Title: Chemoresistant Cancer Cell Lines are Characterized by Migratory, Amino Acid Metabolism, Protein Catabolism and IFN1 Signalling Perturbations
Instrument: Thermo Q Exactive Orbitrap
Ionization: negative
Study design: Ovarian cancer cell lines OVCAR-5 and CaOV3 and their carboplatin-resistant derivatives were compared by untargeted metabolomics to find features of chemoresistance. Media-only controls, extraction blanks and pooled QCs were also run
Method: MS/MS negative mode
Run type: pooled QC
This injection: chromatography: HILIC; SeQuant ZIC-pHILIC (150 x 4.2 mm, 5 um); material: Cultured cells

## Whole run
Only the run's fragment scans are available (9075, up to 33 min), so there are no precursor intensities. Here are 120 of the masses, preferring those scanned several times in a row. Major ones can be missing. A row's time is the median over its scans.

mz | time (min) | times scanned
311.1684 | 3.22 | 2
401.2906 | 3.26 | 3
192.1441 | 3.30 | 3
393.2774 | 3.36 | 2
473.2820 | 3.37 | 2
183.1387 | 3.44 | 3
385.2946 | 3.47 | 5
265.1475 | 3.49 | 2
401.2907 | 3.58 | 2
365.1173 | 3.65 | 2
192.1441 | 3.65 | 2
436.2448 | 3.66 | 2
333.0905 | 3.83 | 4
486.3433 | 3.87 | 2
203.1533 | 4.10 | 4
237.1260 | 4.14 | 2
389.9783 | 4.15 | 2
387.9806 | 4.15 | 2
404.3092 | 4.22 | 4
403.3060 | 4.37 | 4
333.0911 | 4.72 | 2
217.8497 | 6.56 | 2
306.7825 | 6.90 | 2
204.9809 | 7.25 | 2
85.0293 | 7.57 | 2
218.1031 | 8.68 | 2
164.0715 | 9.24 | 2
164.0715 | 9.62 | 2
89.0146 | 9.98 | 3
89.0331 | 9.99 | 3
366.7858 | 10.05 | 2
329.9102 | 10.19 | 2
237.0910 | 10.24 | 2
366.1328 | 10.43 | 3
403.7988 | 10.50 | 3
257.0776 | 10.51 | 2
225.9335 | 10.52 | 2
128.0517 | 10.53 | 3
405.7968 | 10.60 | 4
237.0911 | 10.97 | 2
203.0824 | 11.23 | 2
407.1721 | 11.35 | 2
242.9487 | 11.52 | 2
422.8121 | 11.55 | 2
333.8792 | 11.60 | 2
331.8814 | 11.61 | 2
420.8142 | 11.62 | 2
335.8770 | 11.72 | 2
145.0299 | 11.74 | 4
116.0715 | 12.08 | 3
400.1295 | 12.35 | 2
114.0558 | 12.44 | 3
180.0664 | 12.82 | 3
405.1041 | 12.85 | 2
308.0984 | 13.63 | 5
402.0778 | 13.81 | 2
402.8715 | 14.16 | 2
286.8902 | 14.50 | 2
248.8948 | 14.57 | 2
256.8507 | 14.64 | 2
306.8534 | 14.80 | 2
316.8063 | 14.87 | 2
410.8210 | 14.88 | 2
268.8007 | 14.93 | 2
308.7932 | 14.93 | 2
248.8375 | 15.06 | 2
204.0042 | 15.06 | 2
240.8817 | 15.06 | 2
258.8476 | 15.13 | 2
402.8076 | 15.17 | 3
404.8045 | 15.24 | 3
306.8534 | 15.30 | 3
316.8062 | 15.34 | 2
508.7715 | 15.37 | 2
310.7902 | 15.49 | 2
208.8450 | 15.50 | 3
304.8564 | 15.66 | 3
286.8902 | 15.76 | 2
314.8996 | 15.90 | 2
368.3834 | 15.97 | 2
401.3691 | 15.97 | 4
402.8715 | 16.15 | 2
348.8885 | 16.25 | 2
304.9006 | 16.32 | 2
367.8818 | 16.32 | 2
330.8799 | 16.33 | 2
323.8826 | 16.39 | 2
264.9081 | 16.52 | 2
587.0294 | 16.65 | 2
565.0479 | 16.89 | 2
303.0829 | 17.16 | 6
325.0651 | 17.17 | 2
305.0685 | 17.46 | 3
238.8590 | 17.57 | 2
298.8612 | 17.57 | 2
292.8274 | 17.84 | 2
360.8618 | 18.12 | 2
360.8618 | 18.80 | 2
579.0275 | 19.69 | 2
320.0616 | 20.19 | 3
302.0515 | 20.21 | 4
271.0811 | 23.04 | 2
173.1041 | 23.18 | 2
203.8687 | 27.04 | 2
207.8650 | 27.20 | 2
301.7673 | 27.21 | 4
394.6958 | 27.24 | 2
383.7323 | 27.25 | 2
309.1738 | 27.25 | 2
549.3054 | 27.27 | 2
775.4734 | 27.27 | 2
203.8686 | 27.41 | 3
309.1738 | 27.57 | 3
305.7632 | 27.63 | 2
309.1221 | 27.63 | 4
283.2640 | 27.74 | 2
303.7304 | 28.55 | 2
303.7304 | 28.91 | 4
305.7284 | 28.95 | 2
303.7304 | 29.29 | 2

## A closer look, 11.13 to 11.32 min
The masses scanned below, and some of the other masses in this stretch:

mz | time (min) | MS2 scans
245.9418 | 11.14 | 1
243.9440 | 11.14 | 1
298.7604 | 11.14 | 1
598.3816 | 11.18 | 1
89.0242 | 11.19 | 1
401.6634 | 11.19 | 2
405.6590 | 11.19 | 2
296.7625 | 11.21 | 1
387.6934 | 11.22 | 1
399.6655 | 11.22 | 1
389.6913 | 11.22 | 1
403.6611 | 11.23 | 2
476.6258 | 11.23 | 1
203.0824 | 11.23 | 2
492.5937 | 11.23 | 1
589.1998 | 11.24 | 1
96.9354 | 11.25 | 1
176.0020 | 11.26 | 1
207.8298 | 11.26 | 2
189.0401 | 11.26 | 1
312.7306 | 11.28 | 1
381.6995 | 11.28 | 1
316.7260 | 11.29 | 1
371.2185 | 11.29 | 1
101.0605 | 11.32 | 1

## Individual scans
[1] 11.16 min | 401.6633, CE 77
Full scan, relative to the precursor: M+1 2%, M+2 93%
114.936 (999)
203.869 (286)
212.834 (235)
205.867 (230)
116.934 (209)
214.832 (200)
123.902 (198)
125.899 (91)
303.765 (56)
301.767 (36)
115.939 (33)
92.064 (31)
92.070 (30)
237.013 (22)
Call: Reads as inorganic or metal-containing ion. Confidence 0.80.

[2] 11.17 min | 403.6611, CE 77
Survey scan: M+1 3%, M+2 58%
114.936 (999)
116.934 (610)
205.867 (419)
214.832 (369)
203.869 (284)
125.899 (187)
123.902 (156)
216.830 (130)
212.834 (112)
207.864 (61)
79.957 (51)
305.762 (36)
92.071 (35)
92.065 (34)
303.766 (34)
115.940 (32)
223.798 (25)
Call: Reads as inorganic or metal-containing ion. Confidence 0.80.

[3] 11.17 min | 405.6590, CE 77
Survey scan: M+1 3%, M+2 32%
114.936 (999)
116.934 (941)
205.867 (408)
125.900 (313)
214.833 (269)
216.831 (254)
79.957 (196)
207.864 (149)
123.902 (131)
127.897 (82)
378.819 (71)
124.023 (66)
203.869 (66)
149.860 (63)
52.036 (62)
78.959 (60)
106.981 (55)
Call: Reads as inorganic or metal-containing ion. Confidence 0.80.

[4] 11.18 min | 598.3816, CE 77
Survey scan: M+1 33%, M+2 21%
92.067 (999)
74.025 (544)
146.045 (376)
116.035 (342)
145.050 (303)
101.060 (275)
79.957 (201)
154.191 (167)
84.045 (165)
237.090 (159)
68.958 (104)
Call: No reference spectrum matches. Formula: undetermined.

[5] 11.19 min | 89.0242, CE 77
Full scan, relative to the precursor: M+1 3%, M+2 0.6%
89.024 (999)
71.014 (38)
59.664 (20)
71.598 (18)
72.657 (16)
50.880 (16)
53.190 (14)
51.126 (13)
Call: Ion formula C3H5O3-; adduct and structure open. Possibly formed in the source.

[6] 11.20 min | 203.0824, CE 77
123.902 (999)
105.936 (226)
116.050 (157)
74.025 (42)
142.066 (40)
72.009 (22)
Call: Ion formula C11H11N2O2-; adduct and structure open. Some main peaks are unassigned, so the spectrum may be mixed. The spectrum may be mixed.

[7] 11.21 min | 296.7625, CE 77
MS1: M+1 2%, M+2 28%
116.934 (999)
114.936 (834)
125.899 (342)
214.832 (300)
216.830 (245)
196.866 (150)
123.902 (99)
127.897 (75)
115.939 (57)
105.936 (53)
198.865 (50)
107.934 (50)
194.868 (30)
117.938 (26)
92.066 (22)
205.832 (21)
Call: Reads as inorganic or metal-containing ion. Confidence 0.80.

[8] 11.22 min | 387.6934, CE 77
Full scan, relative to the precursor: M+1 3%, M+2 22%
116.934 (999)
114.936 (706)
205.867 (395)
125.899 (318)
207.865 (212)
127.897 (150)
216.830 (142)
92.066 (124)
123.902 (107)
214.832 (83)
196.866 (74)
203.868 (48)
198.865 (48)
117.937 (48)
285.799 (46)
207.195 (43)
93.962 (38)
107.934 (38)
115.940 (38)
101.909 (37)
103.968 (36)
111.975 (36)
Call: Reads as inorganic or metal-containing ion. Confidence 0.80.

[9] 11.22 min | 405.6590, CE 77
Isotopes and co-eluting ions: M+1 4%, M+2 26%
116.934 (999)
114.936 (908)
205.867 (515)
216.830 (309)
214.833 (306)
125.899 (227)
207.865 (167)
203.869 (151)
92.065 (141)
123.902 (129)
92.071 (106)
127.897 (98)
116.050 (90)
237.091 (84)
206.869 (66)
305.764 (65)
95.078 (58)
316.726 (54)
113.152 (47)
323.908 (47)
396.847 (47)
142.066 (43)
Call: Reads as inorganic or metal-containing ion. Confidence 0.80.

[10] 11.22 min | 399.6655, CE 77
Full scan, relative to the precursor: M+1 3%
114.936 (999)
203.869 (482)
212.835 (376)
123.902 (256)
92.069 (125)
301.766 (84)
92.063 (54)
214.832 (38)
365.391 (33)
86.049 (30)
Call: Reads as inorganic or metal-containing ion. Confidence 0.80.

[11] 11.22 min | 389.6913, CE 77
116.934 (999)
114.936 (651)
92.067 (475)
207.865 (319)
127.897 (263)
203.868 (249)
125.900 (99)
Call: Reads as inorganic or metal-containing ion. Confidence 0.65.

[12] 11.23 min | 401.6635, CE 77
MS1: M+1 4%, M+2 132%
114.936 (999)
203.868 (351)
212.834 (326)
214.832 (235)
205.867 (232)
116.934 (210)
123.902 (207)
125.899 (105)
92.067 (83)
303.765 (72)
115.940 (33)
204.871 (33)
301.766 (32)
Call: Reads as inorganic or metal-containing ion. Confidence 0.80.

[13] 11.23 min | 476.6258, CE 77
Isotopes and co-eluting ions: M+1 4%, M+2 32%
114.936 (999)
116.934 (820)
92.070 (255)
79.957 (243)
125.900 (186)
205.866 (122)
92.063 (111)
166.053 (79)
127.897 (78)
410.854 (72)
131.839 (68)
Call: Reads as inorganic or metal-containing ion. Confidence 0.80.

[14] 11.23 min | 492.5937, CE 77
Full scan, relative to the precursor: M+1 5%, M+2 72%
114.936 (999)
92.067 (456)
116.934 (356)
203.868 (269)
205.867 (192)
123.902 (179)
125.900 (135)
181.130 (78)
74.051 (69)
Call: Reads as inorganic or metal-containing ion. Confidence 0.80.

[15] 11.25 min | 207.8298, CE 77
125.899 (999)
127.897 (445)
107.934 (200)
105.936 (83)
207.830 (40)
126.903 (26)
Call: Reads as inorganic or metal-containing ion. Confidence 0.80.

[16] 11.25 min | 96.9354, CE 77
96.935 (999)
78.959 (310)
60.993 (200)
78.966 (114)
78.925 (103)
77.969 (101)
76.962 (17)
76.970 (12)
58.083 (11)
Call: Reads as inorganic or metal-containing ion. Confidence 0.80. The spectrum may be mixed.

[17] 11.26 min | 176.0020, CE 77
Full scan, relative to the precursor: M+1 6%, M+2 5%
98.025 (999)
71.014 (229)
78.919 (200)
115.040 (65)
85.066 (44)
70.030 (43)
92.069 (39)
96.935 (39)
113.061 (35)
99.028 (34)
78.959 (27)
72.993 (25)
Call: Likely formula C5H7NO4S ([M-H]-, ion C5H6NO4S-). Confidence 0.85.
Annotated peaks:
- 98.025: C4H4NO2-
- 71.014: C3H3O2-
- 70.030: C3H4NO-

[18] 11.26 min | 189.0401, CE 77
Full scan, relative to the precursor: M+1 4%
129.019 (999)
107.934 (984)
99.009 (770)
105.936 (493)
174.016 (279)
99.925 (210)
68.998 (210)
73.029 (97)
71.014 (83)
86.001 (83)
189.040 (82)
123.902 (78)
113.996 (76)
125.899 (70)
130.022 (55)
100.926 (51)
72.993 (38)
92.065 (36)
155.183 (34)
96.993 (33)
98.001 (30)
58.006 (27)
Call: Ion formula C7H9O6-; adduct and structure open. Confidence 0.92.
Annotated peaks:
- 189.040: C7H9O6- precursor
- 174.016: C6H6O6-•
- 129.019: C5H5O4-
- 99.009: C4H3O3-
- 73.029: C3H5O2-
- 71.014: C3H3O2-
- 68.998: C3HO2-

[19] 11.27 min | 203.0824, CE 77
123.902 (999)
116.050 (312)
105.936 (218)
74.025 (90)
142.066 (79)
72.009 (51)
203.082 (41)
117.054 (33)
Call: Ion formula C11H11N2O2-; adduct and structure open. Some main peaks are unassigned, so the spectrum may be mixed. The spectrum may be mixed.

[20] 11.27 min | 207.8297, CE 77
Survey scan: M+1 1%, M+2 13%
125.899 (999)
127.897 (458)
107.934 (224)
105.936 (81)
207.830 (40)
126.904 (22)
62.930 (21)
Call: Reads as inorganic or metal-containing ion. Confidence 0.80.

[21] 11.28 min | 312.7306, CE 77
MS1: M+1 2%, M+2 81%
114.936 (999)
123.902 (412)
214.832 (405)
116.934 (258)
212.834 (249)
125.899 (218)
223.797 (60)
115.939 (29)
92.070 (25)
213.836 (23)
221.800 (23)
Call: Reads as inorganic or metal-containing ion. Confidence 0.80.

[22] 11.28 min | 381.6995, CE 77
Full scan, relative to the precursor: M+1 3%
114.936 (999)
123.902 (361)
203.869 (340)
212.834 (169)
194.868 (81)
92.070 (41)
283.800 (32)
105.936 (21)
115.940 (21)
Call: Reads as inorganic or metal-containing ion. Confidence 0.80.

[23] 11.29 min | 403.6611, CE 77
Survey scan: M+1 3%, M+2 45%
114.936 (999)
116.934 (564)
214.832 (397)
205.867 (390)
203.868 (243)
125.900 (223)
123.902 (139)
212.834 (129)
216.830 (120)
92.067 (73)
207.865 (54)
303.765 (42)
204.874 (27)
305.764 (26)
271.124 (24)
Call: Reads as inorganic or metal-containing ion. Confidence 0.80.

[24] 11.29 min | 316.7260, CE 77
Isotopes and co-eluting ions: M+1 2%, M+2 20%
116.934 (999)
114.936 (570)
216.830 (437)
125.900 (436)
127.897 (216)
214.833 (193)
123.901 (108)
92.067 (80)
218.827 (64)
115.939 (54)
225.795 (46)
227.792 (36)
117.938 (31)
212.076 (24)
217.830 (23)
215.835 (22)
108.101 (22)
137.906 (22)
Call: Reads as inorganic or metal-containing ion. Confidence 0.80.

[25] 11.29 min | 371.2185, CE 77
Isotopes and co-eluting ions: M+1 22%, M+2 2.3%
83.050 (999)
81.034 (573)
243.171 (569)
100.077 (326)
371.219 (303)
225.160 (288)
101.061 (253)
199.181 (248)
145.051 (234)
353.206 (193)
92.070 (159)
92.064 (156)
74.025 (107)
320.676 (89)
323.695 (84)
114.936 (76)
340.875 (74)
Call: Ion formula C18H31N2O6-; adduct and structure open. Confidence 1.00.
Annotated peaks:
- 371.219: C18H31N2O6- precursor
- 243.171: C12H23N2O3-
- 225.160: C12H21N2O2-
- 199.181: C11H23N2O-
- 145.051: C6H9O4-
- 101.061: C5H9O2-
- 100.077: C5H10NO-
- 83.050: C5H7O-
- 81.034: C5H5O-
- 74.025: C2H4NO2-

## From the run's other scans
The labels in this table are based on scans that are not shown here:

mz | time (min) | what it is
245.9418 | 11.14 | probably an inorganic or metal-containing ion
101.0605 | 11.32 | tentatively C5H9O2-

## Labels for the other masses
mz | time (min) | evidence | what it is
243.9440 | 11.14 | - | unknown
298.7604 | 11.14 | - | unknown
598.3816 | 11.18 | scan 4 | unknown
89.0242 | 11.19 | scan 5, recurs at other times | probably C3H5O3- (perhaps background, or a peak's tail)
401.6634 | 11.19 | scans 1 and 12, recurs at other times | probably an inorganic or metal-containing ion (perhaps background, or a peak's tail)
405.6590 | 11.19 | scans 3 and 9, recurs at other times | probably an inorganic or metal-containing ion (perhaps background, or a peak's tail)
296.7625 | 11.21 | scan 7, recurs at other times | probably an inorganic or metal-containing ion (perhaps background, or a peak's tail)
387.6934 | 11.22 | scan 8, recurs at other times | probably an inorganic or metal-containing ion (perhaps background, or a peak's tail)
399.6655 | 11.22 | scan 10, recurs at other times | probably an inorganic or metal-containing ion (perhaps background, or a peak's tail)
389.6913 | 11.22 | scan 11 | probably an inorganic or metal-containing ion
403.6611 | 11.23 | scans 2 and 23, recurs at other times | probably an inorganic or metal-containing ion (perhaps background, or a peak's tail)
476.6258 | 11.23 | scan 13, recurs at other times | probably an inorganic or metal-containing ion (perhaps background, or a peak's tail)
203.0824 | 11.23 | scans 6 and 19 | probably C11H11N2O2- (the spectrum may be mixed)
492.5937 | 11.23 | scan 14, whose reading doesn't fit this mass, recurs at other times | unknown (perhaps background, or a peak's tail)
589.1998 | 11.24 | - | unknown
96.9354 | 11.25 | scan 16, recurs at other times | probably an inorganic or metal-containing ion (perhaps background, or a peak's tail)
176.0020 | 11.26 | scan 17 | probably C5H7NO4S [M-H]-
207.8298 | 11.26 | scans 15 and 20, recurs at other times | probably an inorganic or metal-containing ion (perhaps background, or a peak's tail)
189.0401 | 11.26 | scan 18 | C7H9O6-
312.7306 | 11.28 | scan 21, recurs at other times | probably an inorganic or metal-containing ion (perhaps background, or a peak's tail)
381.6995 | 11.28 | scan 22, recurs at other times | probably an inorganic or metal-containing ion (perhaps background, or a peak's tail)
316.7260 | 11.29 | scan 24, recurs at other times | probably an inorganic or metal-containing ion (perhaps background, or a peak's tail)
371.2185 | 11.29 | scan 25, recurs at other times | C18H31N2O6- (perhaps background, or a peak's tail)